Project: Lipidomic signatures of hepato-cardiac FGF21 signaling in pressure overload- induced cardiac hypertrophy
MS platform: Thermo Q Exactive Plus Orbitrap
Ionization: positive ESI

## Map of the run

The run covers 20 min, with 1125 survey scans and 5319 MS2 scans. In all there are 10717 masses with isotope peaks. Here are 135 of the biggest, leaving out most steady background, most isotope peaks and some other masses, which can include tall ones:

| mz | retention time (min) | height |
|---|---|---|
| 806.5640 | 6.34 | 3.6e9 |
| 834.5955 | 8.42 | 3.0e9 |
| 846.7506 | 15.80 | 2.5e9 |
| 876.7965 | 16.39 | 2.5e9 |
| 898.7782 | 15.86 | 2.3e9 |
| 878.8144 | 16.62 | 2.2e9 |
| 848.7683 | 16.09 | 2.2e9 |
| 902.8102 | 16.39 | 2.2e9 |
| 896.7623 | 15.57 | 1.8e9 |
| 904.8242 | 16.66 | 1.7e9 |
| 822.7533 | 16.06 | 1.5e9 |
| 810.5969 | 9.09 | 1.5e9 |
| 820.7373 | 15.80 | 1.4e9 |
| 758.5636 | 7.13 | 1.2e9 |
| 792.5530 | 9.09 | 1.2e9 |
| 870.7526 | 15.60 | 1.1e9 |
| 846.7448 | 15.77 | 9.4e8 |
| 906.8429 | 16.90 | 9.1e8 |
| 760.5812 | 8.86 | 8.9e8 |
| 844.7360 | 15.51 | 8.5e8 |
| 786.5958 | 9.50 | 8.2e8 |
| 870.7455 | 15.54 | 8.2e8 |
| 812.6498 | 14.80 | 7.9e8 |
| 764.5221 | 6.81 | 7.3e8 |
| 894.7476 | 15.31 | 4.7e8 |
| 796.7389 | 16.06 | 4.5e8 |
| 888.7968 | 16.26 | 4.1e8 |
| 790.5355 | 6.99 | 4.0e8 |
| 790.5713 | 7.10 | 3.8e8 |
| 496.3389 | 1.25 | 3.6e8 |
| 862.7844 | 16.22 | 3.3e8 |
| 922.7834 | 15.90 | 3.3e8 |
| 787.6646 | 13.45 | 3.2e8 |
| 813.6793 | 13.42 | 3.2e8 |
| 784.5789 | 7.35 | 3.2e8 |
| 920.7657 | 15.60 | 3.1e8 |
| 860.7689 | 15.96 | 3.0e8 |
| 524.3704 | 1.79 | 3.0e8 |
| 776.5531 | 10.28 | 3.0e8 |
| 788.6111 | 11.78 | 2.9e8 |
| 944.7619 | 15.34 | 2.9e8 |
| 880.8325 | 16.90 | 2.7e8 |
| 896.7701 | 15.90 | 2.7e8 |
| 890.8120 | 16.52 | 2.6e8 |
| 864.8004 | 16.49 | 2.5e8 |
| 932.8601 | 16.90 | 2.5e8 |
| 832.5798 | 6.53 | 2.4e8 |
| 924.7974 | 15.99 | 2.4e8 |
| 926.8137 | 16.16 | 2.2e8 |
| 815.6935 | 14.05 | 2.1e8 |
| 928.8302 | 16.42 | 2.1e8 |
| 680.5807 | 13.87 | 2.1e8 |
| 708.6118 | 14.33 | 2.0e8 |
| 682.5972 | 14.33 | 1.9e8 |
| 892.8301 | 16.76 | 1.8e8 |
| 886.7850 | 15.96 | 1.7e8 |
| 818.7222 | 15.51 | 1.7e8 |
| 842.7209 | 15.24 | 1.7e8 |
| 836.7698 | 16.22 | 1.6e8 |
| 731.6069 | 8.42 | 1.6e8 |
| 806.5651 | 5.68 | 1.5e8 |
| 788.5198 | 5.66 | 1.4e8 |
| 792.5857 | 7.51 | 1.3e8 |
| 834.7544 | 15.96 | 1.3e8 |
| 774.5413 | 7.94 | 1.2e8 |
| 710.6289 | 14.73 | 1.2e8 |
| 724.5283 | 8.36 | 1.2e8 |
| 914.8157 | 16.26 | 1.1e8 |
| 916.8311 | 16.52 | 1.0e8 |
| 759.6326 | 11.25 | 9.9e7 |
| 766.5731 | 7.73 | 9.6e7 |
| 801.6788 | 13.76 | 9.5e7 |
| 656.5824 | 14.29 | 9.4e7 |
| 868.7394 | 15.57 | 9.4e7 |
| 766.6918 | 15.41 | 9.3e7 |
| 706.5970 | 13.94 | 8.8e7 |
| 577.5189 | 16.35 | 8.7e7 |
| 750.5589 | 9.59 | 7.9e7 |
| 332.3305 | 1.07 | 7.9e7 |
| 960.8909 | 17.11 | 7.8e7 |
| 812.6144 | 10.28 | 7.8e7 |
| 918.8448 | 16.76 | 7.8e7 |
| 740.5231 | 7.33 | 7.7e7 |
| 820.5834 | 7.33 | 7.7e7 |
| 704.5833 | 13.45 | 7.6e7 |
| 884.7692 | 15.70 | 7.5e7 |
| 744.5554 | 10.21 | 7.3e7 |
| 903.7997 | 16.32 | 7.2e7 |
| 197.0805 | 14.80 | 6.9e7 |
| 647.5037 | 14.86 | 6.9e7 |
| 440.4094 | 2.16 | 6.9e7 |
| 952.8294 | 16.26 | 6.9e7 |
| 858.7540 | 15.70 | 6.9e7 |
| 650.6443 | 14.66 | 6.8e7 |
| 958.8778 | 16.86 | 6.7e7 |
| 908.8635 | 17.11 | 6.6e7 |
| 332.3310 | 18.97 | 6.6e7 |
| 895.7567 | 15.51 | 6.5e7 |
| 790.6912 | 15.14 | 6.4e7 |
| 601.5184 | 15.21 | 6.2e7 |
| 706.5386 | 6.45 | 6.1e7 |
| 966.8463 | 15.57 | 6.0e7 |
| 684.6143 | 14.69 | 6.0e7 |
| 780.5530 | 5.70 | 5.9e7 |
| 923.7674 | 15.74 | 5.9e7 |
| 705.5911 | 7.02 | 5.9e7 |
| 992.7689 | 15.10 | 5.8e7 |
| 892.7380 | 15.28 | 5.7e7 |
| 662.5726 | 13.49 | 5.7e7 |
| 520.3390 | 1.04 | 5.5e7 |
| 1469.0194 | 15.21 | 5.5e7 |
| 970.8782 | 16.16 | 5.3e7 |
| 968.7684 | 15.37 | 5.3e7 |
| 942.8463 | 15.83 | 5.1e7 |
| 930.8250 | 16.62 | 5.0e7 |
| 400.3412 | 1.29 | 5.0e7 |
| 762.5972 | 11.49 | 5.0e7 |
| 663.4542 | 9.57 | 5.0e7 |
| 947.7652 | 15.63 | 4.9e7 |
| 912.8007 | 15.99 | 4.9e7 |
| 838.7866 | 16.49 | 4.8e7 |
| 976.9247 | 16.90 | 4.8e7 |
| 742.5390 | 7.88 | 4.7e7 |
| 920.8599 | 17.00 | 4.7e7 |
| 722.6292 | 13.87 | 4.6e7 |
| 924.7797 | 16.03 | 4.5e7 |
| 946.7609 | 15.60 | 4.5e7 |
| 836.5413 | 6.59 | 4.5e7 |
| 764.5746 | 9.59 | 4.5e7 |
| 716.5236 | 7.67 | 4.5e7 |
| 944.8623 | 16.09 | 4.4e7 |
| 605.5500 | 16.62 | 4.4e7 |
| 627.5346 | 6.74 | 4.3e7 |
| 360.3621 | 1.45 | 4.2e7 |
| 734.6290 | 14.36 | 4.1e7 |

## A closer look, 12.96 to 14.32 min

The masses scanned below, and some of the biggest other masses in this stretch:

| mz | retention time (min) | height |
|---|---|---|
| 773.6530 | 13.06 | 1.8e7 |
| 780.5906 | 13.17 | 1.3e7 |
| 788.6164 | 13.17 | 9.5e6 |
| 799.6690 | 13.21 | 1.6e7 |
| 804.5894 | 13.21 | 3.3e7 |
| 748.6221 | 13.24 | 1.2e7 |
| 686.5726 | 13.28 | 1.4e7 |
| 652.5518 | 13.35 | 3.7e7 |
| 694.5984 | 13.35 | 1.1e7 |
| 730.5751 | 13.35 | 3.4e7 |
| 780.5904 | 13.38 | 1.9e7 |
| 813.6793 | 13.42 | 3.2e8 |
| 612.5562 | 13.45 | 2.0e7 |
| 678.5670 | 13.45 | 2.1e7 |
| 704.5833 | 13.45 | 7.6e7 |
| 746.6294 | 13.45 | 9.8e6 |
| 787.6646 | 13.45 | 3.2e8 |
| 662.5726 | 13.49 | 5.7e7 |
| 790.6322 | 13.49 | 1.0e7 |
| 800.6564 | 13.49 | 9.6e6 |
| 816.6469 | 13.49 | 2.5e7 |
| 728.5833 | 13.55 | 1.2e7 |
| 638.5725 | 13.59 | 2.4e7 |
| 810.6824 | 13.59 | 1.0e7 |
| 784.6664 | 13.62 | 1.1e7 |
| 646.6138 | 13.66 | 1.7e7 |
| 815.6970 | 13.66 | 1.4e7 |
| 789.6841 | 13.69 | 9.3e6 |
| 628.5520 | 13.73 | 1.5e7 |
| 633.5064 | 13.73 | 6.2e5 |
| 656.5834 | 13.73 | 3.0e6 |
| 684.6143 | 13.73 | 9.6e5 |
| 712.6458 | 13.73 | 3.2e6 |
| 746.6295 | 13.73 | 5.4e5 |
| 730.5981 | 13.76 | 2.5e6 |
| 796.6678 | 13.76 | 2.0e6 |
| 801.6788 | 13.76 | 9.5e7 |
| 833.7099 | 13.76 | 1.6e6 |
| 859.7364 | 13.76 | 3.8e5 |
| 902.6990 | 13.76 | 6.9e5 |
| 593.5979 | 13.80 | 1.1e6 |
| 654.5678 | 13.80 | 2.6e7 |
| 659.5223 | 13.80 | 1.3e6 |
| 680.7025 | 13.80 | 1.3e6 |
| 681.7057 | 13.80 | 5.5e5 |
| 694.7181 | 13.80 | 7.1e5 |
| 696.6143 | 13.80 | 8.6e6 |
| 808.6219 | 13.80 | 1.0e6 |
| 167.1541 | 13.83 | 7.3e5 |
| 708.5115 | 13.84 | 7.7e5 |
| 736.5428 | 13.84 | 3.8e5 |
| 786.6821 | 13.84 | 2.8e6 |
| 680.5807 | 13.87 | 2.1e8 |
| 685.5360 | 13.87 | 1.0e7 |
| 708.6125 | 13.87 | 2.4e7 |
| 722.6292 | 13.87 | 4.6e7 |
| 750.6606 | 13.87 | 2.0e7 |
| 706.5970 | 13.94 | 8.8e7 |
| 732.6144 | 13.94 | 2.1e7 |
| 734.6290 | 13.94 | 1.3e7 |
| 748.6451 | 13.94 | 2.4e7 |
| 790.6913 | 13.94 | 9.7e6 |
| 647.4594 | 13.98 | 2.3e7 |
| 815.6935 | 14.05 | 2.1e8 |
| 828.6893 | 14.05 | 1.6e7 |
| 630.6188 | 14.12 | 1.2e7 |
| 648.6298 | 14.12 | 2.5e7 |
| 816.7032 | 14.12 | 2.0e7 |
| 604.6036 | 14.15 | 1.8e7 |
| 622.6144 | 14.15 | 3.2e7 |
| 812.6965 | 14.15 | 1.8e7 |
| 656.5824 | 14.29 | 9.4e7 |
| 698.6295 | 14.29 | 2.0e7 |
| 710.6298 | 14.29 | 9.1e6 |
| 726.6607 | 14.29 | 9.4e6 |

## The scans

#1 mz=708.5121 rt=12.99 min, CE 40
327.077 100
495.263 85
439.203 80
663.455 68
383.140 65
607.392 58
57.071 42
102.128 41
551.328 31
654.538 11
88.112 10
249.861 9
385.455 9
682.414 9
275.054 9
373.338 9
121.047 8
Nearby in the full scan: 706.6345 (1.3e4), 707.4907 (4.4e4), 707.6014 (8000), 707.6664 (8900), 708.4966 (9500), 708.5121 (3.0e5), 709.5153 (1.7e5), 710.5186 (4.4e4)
Mass differences fit C2H7N to 663.455. Small ions: 102.128 C6H16N+, 88.112 C5H14N+, 57.071 C4H9+.

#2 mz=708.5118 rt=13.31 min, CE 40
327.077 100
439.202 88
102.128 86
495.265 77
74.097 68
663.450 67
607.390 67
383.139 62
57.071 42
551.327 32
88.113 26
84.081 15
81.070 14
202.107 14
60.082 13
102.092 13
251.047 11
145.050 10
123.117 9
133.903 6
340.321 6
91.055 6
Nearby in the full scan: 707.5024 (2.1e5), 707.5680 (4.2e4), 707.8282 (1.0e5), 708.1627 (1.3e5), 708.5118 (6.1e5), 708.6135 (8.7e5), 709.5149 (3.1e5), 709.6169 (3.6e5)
Ranked ion formulas (unconfirmed): C37H76NO7P2+, score 0.34. Small ions: 123.117 C9H15+, 102.128 C6H16N+, 91.055 C7H7+, 88.113 C5H14N+, 84.081 C5H10N+, 81.070 C6H9+, 74.097 C4H12N+, 60.082 C3H10N+, 57.071 C4H9+. Often a marker: 84.081 (lysine or pipecolate immonium); isomers are possible. The spectrum may be mixed.

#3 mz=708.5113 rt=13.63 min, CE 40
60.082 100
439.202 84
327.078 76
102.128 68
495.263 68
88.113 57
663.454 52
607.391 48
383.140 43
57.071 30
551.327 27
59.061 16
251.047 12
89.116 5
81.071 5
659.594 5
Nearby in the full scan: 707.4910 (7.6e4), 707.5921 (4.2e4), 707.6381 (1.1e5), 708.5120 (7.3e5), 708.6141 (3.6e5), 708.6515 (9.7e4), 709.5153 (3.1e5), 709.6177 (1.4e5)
Mass differences fit C2H7N to 663.454. Small ions: 102.128 C6H16N+, 88.113 C5H14N+, 60.082 C3H10N+, 59.061 C2H7N2+, 57.071 C4H9+.

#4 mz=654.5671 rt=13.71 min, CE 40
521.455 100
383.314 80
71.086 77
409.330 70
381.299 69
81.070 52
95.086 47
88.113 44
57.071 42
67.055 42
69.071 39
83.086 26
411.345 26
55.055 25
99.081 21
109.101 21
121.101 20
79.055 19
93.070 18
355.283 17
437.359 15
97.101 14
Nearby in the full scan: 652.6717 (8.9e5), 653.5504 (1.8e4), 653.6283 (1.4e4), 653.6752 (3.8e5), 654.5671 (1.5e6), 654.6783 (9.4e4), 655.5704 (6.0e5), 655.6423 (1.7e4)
Ion formula C39H76NO6+; adduct and structure open. Likely class: Glycerolipids.
Peaks: 383.314 C23H43O4+ | 121.101 C9H13+ | 109.101 C8H13+ | 99.081 C6H11O+ | 97.101 C7H13+ | 95.086 C7H11+ | 93.070 C7H9+ | 83.086 C6H11+ | 81.070 C6H9+ | 79.055 C6H7+ | 71.086 C5H11+ | 69.071 C5H9+ | 67.055 C5H7+ | 57.071 C4H9+ | 55.055 C4H7+

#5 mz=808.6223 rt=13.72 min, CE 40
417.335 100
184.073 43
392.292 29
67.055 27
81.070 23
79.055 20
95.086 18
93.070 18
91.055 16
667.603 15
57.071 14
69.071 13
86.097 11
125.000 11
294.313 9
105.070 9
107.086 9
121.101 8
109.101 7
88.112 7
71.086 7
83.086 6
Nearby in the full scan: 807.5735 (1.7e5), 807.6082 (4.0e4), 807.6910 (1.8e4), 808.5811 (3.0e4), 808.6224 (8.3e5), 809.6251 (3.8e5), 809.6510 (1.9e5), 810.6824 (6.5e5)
Ion formula C47H87NO7P+; adduct and structure open. Likely class: Glycerophospholipids. This scan alone may not settle the call.
Peaks: 667.603 C45H79O3+ | 392.292 C20H43NO4P+ | 184.073 C5H15NO4P+ | 125.000 C2H6O4P+ | 121.101 C9H13+ | 109.101 C8H13+ | 107.086 C8H11+ | 105.070 C8H9+ | 95.086 C7H11+ | 93.070 C7H9+ | 91.055 C7H7+ | 88.112 C5H14N+ | 86.097 C5H12N+ | 83.086 C6H11+ | 81.070 C6H9+ | 79.055 C6H7+ | 71.086 C5H11+ | 69.071 C5H9+ | 67.055 C5H7+ | 57.071 C4H9+

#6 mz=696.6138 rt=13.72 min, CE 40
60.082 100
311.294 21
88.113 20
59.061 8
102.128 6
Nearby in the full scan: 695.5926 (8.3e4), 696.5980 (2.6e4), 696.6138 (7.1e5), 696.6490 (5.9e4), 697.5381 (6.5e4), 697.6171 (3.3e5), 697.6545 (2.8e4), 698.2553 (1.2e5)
Small ions: 102.128 C6H16N+, 88.113 C5H14N+, 60.082 C3H10N+, 59.061 C2H7N2+.

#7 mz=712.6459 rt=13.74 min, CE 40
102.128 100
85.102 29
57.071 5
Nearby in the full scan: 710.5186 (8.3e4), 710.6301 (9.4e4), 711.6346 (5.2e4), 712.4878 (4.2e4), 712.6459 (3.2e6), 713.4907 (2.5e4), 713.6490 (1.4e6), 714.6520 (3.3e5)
Best ion formula, uncertain: C43H86NO6+.
Peaks: 85.102 C6H13+ | 57.071 C4H9+

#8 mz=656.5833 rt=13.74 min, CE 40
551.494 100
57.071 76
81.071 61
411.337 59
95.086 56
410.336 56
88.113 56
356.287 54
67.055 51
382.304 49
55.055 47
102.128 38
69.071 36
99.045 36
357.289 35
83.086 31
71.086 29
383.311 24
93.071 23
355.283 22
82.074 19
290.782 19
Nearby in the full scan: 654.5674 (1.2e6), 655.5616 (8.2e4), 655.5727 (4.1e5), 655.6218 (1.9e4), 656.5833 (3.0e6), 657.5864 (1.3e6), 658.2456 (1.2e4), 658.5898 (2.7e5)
Ranked ion formulas (unconfirmed): C39H78NO6+, score 0.67. Assuming C39H78NO6+: assigned ions: 355.283 C21H39O4+, 99.045 C5H7O2+, 95.086 C7H11+, 93.071 C7H9+, 83.086 C6H11+, 81.071 C6H9+, 71.086 C5H11+, 69.071 C5H9+, 67.055 C5H7+, 57.071 C4H9+, 55.055 C4H7+.

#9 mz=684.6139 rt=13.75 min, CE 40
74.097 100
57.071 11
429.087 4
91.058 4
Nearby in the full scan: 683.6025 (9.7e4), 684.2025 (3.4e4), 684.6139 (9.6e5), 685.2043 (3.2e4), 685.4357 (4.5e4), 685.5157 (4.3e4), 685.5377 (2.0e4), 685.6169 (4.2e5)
Best ion formula, uncertain: C41H82NO6+.
Peaks: 74.097 C4H12N+ | 57.071 C4H9+

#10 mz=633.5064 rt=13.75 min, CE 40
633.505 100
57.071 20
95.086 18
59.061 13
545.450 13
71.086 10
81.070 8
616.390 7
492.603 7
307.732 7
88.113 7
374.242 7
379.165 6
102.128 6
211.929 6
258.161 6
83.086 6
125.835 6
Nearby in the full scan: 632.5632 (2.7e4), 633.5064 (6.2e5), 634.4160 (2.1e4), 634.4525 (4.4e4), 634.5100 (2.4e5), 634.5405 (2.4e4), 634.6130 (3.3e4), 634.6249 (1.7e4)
Ion formula C37H70NaO6+; adduct and structure open. Another ion of the same compound would help confirm this.

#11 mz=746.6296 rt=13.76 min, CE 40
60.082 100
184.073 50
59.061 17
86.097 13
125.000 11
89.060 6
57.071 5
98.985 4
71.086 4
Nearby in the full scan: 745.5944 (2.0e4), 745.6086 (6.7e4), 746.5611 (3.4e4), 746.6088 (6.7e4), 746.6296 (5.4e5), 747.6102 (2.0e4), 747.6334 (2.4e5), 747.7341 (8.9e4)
Small ions: 89.060 C4H9O2+, 86.097 C5H12N+, 60.082 C3H10N+, 59.061 C2H7N2+, 57.071 C4H9+.

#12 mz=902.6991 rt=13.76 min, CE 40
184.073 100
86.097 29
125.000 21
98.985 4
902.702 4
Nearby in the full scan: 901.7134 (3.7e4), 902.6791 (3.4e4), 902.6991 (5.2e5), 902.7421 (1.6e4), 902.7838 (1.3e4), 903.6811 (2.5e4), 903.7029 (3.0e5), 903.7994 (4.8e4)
C54H97NO7P+; most likely C54H96NO7P as [M+H]+. No structure assigned.
Peaks: 902.702 precursor | 184.073 C5H15NO4P+ | 125.000 C2H6O4P+ | 98.985 H4O4P+ | 86.097 C5H12N+

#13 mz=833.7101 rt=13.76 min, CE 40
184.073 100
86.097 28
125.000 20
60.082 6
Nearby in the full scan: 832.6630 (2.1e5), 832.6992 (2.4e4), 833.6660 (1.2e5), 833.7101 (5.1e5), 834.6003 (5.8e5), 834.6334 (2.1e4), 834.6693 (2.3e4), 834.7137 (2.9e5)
C47H98N2O7P+; most likely C47H97N2O7P as [M+H]+. No structure assigned.
Peaks: 184.073 C5H15NO4P+ | 125.000 C2H6O4P+ | 86.097 C5H12N+ | 60.082 C3H10N+

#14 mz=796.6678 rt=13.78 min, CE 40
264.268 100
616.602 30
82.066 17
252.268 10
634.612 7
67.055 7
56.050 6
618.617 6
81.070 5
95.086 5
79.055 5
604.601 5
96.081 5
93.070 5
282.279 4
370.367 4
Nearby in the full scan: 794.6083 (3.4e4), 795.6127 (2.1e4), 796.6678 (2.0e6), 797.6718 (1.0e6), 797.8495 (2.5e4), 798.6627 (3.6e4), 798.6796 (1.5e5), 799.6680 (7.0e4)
Fragments are those of a hexosylceramide. Mass fits HexCer 18:1;O2/23:1, C47H89NO8, as [M+H]+. Double-bond positions are not determined.
Peaks: 634.612 C41H80NO3+ | 618.617 C41H80NO2+ | 616.602 C41H78NO2+ | 604.601 C40H78NO2+ | 282.279 C18H36NO+ | 264.268 C18H34N+ | 252.268 C17H34N+ | 96.081 C6H10N+ | 95.086 C7H11+ | 93.070 C7H9+ | 82.066 C5H8N+ | 81.070 C6H9+ | 79.055 C6H7+ | 67.055 C5H7+ | 56.050 C3H6N+

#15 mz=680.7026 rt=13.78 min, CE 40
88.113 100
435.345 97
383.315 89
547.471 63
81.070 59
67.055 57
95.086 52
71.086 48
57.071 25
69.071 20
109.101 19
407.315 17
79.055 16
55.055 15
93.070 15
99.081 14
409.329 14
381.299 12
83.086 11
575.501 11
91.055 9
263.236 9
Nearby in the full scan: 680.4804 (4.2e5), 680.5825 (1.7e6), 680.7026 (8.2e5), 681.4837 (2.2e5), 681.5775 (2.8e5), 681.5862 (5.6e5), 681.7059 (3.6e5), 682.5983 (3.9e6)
Small ions: 109.101 C8H13+, 95.086 C7H11+, 93.070 C7H9+, 91.055 C7H7+, 88.113 C5H14N+, 83.086 C6H11+, 81.070 C6H9+, 79.055 C6H7+, 71.086 C5H11+, 69.071 C5H9+, 67.055 C5H7+, 57.071 C4H9+, 55.055 C4H7+. The spectrum may be mixed.

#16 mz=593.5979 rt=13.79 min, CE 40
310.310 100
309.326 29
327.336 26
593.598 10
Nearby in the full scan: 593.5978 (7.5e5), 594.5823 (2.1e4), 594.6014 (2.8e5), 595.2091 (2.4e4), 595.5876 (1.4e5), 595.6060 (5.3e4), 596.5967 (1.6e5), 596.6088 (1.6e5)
[M+H]+ of C38H76N2O2; probably CCCCCCCCCCCCCCCCCC(=O)NCCNC(=O)CCCCCCCCCCCCCCCCC or a near isomer. Likely class: Fatty Acyls.
Peaks: 593.598 precursor | 327.336 C20H43N2O+ | 310.310 C20H40NO+ | 309.326 C20H41N2+

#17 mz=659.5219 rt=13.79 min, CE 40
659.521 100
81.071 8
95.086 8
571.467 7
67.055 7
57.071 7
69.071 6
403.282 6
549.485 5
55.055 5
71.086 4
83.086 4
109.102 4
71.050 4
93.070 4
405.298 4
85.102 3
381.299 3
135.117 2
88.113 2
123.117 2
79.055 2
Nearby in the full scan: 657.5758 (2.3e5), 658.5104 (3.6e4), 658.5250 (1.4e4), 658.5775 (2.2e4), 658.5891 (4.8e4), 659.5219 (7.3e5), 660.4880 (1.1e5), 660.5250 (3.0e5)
C39H72NaO6+; most likely C39H72O6 as [M+Na]+. No structure assigned. Likely class: Glycerolipids.
Peaks: 659.521 precursor | 549.485 C33H66NaO4+ | 405.298 C23H42NaO4+ | 403.282 C23H40NaO4+ | 135.117 C10H15+ | 123.117 C9H15+ | 109.102 C8H13+ | 95.086 C7H11+ | 93.070 C7H9+ | 85.102 C6H13+ | 83.086 C6H11+ | 81.071 C6H9+ | 79.055 C6H7+ | 71.086 C5H11+ | 71.050 C4H7O+ | 69.071 C5H9+ | 67.055 C5H7+ | 57.071 C4H9+ | 55.055 C4H7+

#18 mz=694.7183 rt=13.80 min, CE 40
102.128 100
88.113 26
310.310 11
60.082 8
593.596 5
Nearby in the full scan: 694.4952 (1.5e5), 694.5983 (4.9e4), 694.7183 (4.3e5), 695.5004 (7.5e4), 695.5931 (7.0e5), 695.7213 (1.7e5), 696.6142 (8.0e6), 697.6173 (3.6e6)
Ranked ion formulas (unconfirmed): C49H92N+, score 0.22; C44H92N3O2+, score 0.09. Small ions: 102.128 C6H16N+, 88.113 C5H14N+, 60.082 C3H10N+.

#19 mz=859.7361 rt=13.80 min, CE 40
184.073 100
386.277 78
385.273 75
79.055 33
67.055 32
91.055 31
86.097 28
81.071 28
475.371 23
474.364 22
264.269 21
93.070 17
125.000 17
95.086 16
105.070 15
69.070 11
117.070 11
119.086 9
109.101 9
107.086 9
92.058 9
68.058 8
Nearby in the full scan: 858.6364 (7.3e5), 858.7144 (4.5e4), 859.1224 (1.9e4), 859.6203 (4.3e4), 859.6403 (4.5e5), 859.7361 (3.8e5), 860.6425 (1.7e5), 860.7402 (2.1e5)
Small ions: 119.086 C9H11+, 117.070 C9H9+, 109.101 C8H13+, 107.086 C8H11+, 105.070 C8H9+, 95.086 C7H11+, 93.070 C7H9+, 91.055 C7H7+, 86.097 C5H12N+, 81.071 C6H9+, 79.055 C6H7+, 69.070 C5H9+, 67.055 C5H7+. Often a marker: 91.055 (benzyl or tropylium); isomers are possible. The spectrum may be mixed.

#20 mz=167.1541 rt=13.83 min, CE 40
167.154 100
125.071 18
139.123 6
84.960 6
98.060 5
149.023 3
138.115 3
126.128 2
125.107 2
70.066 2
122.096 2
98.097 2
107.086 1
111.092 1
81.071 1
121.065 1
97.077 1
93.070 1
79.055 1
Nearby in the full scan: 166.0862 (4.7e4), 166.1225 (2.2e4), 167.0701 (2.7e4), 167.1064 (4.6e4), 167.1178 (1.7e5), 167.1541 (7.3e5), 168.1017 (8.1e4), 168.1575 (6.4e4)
Best ion formula, uncertain: C10H19N2+.

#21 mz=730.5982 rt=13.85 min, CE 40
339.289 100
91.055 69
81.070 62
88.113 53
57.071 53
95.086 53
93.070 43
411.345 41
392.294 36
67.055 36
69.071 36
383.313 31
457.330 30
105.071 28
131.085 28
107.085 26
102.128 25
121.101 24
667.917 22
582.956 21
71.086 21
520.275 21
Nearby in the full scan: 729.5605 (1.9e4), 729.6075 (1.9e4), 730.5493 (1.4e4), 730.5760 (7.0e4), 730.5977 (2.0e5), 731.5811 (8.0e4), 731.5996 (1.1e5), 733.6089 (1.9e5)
Best ion formula, uncertain: C45H80NO6+. The call may need more than this one scan.
Peaks: 339.289 C21H39O3+ | 131.085 C10H11+ | 121.101 C9H13+ | 107.085 C8H11+ | 105.071 C8H9+ | 95.086 C7H11+ | 93.070 C7H9+ | 91.055 C7H7+ | 81.070 C6H9+ | 71.086 C5H11+ | 69.071 C5H9+ | 67.055 C5H7+ | 57.071 C4H9+

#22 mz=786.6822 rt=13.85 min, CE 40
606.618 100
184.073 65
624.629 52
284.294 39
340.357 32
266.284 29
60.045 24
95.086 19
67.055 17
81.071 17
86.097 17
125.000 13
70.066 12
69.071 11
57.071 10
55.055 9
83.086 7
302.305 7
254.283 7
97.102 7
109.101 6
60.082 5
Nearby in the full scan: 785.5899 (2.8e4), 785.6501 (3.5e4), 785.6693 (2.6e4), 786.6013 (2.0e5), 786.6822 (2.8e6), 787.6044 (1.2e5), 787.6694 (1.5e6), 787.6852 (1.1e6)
Mass differences fit C6H10O5 to 624.629. Small ions: 109.101 C8H13+, 97.102 C7H13+, 95.086 C7H11+, 86.097 C5H12N+, 83.086 C6H11+, 81.071 C6H9+, 70.066 C4H8N+, 69.071 C5H9+, 67.055 C5H7+, 60.082 C3H10N+, 60.045 C2H6NO+, 57.071 C4H9+, 55.055 C4H7+.

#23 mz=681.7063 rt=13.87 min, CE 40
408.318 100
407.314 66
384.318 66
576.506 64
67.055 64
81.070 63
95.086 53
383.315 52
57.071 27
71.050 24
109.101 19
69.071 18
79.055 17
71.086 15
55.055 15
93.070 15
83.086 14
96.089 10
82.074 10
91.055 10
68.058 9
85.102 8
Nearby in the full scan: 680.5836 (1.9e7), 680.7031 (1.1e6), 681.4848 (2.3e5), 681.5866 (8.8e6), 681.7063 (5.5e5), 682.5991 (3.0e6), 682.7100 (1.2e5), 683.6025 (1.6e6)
Small ions: 109.101 C8H13+, 95.086 C7H11+, 93.070 C7H9+, 91.055 C7H7+, 85.102 C6H13+, 83.086 C6H11+, 81.070 C6H9+, 79.055 C6H7+, 71.086 C5H11+, 71.050 C4H7O+, 69.071 C5H9+, 67.055 C5H7+, 57.071 C4H9+, 55.055 C4H7+. The spectrum may be mixed.

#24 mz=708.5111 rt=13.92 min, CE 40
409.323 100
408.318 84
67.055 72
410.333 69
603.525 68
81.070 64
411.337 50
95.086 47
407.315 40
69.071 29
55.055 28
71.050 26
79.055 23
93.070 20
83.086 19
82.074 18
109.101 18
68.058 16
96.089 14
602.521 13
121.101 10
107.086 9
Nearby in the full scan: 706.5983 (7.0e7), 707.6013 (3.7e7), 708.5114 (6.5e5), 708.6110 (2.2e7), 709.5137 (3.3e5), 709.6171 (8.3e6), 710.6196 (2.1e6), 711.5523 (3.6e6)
Small ions: 121.101 C9H13+, 109.101 C8H13+, 107.086 C8H11+, 95.086 C7H11+, 93.070 C7H9+, 83.086 C6H11+, 81.070 C6H9+, 79.055 C6H7+, 71.050 C4H7O+, 69.071 C5H9+, 67.055 C5H7+, 55.055 C4H7+. The spectrum may be mixed.

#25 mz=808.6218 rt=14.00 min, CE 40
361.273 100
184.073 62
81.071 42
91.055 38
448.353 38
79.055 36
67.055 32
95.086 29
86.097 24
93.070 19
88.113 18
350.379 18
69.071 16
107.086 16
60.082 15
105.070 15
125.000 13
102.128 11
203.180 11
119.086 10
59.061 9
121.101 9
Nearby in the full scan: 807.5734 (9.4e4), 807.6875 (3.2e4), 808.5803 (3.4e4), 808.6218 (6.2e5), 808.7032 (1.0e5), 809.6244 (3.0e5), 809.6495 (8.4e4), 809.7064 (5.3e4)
Ion formula C47H87NO7P+; adduct and structure open. Likely class: Glycerophospholipids.
Peaks: 361.273 C23H37O3+ | 350.379 C24H48N+ | 203.180 C15H23+ | 184.073 C5H15NO4P+ | 125.000 C2H6O4P+ | 121.101 C9H13+ | 119.086 C9H11+ | 107.086 C8H11+ | 105.070 C8H9+ | 102.128 C6H16N+ | 95.086 C7H11+ | 93.070 C7H9+ | 91.055 C7H7+ | 88.113 C5H14N+ | 86.097 C5H12N+ | 81.071 C6H9+ | 79.055 C6H7+ | 69.071 C5H9+ | 67.055 C5H7+ | 60.082 C3H10N+

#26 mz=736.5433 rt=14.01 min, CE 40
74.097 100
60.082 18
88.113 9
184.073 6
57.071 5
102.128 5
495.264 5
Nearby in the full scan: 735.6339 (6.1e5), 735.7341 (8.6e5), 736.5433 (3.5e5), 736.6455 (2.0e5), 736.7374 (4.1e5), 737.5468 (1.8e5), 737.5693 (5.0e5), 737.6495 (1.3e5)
Small ions: 88.113 C5H14N+, 74.097 C4H12N+, 60.082 C3H10N+. The spectrum may be mixed.

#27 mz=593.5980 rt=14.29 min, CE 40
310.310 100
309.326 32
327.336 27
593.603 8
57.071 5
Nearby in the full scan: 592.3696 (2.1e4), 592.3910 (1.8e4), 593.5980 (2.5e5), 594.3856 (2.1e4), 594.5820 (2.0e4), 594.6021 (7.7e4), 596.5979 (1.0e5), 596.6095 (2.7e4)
[M+H]+ of C38H76N2O2; probably CCCCCCCCCCCCCCCCCC(=O)NCCNC(=O)CCCCCCCCCCCCCCCCC or a near isomer. Likely class: Fatty Acyls.
Peaks: 593.603 precursor | 310.310 C20H40NO+ | 309.326 C20H41N2+ | 57.071 C4H9+

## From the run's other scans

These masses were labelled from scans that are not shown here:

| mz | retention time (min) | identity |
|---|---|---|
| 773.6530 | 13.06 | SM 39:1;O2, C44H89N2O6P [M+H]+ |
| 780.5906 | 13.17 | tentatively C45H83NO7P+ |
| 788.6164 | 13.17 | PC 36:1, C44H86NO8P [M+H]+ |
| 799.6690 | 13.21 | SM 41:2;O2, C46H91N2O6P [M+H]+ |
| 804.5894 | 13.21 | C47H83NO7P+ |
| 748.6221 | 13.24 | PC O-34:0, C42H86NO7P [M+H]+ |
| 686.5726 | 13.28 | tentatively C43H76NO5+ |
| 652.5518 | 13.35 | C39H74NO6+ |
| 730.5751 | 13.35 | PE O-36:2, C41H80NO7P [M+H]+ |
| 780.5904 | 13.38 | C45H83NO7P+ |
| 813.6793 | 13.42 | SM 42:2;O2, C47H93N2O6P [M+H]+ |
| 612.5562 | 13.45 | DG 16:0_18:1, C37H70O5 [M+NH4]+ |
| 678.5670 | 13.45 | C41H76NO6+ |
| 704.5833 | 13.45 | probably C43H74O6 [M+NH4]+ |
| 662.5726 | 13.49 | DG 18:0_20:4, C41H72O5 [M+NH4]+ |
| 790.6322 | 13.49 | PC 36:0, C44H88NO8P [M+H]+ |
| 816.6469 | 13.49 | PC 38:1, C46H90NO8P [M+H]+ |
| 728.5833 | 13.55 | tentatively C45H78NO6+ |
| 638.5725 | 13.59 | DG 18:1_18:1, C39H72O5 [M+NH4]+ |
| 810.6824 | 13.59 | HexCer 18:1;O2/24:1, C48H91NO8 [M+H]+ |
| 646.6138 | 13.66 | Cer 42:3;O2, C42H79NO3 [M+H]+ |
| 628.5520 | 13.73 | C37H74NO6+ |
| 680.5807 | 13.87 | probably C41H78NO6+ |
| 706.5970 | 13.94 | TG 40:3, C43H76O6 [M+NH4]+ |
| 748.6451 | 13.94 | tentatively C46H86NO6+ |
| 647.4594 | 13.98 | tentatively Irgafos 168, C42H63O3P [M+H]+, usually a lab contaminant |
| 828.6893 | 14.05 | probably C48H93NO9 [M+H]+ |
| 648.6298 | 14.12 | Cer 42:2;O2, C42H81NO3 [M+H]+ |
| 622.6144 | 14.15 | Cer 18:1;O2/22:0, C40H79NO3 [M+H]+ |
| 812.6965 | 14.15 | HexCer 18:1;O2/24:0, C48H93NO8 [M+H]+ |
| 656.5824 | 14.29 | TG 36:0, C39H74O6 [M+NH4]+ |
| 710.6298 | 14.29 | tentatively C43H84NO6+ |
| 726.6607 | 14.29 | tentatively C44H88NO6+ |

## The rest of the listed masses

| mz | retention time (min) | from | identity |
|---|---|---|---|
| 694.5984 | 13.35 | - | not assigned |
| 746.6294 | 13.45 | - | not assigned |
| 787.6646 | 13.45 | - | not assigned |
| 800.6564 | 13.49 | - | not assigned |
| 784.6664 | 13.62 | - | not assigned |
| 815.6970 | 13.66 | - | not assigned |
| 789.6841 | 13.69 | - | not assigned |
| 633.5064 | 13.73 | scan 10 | probably C37H70NaO6+ |
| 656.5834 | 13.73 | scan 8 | not assigned |
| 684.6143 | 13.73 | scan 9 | tentatively C41H82NO6+ |
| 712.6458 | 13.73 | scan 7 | tentatively C43H86NO6+ |
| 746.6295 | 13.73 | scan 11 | not assigned |
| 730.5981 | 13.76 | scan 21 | tentatively C45H80NO6+ |
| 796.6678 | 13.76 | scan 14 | HexCer 18:1;O2/23:1, C47H89NO8 [M+H]+ |
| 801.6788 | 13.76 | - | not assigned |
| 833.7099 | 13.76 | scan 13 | probably C47H97N2O7P [M+H]+ |
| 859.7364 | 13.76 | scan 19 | not assigned |
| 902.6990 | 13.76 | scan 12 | probably C54H96NO7P [M+H]+ |
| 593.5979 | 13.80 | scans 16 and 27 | likely CCCCCCCCCCCCCCCCCC(=O)NCCNC(=O)CCCCCCCCCCCCCCCCC or an isomer, C38H76N2O2 [M+H]+, usually a lab contaminant |
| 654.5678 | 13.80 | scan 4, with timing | probably [M+NH4]+ of the molecule that gives 659.5223 (C39H72O6) |
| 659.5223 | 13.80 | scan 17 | probably C39H72O6 [M+Na]+ |
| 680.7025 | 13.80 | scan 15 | not assigned |
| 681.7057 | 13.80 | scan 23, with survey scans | probably an isotope peak of 680.7025 |
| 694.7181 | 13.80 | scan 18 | not assigned |
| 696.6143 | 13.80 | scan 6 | not assigned |
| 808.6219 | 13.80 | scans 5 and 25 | probably C47H87NO7P+ |
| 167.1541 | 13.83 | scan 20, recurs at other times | tentatively C10H19N2+ (perhaps background, or a peak's tail) |
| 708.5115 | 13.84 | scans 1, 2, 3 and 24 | not assigned |
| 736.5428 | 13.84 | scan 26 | not assigned |
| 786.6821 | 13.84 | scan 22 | not assigned |
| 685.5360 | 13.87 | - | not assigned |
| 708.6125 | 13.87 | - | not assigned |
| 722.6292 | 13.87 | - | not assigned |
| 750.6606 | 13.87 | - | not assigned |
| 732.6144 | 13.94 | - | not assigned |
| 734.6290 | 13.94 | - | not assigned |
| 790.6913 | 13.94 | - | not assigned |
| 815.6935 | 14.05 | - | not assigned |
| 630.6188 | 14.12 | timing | probably [M+H-H2O]+ of the molecule that gives 648.6298 (Cer 42:2;O2) |
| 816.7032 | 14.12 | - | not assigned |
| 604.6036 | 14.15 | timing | probably [M+H-H2O]+ of the molecule that gives 622.6144 (Cer 18:1;O2/22:0) |
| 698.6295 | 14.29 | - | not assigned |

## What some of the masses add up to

- At 13.80 min, 2 masses probably come from one molecule, C39H72O6: 659.5223 [M+Na]+ and 654.5678 [M+NH4]+.
- At 14.12 min, 2 masses probably come from one molecule, Cer 42:2;O2 (C42H81NO3): 648.6298 [M+H]+ and 630.6188 [M+H-H2O]+.
- At 14.15 min, 2 masses probably come from one molecule, Cer 18:1;O2/22:0 (C40H79NO3): 622.6144 [M+H]+ and 604.6036 [M+H-H2O]+.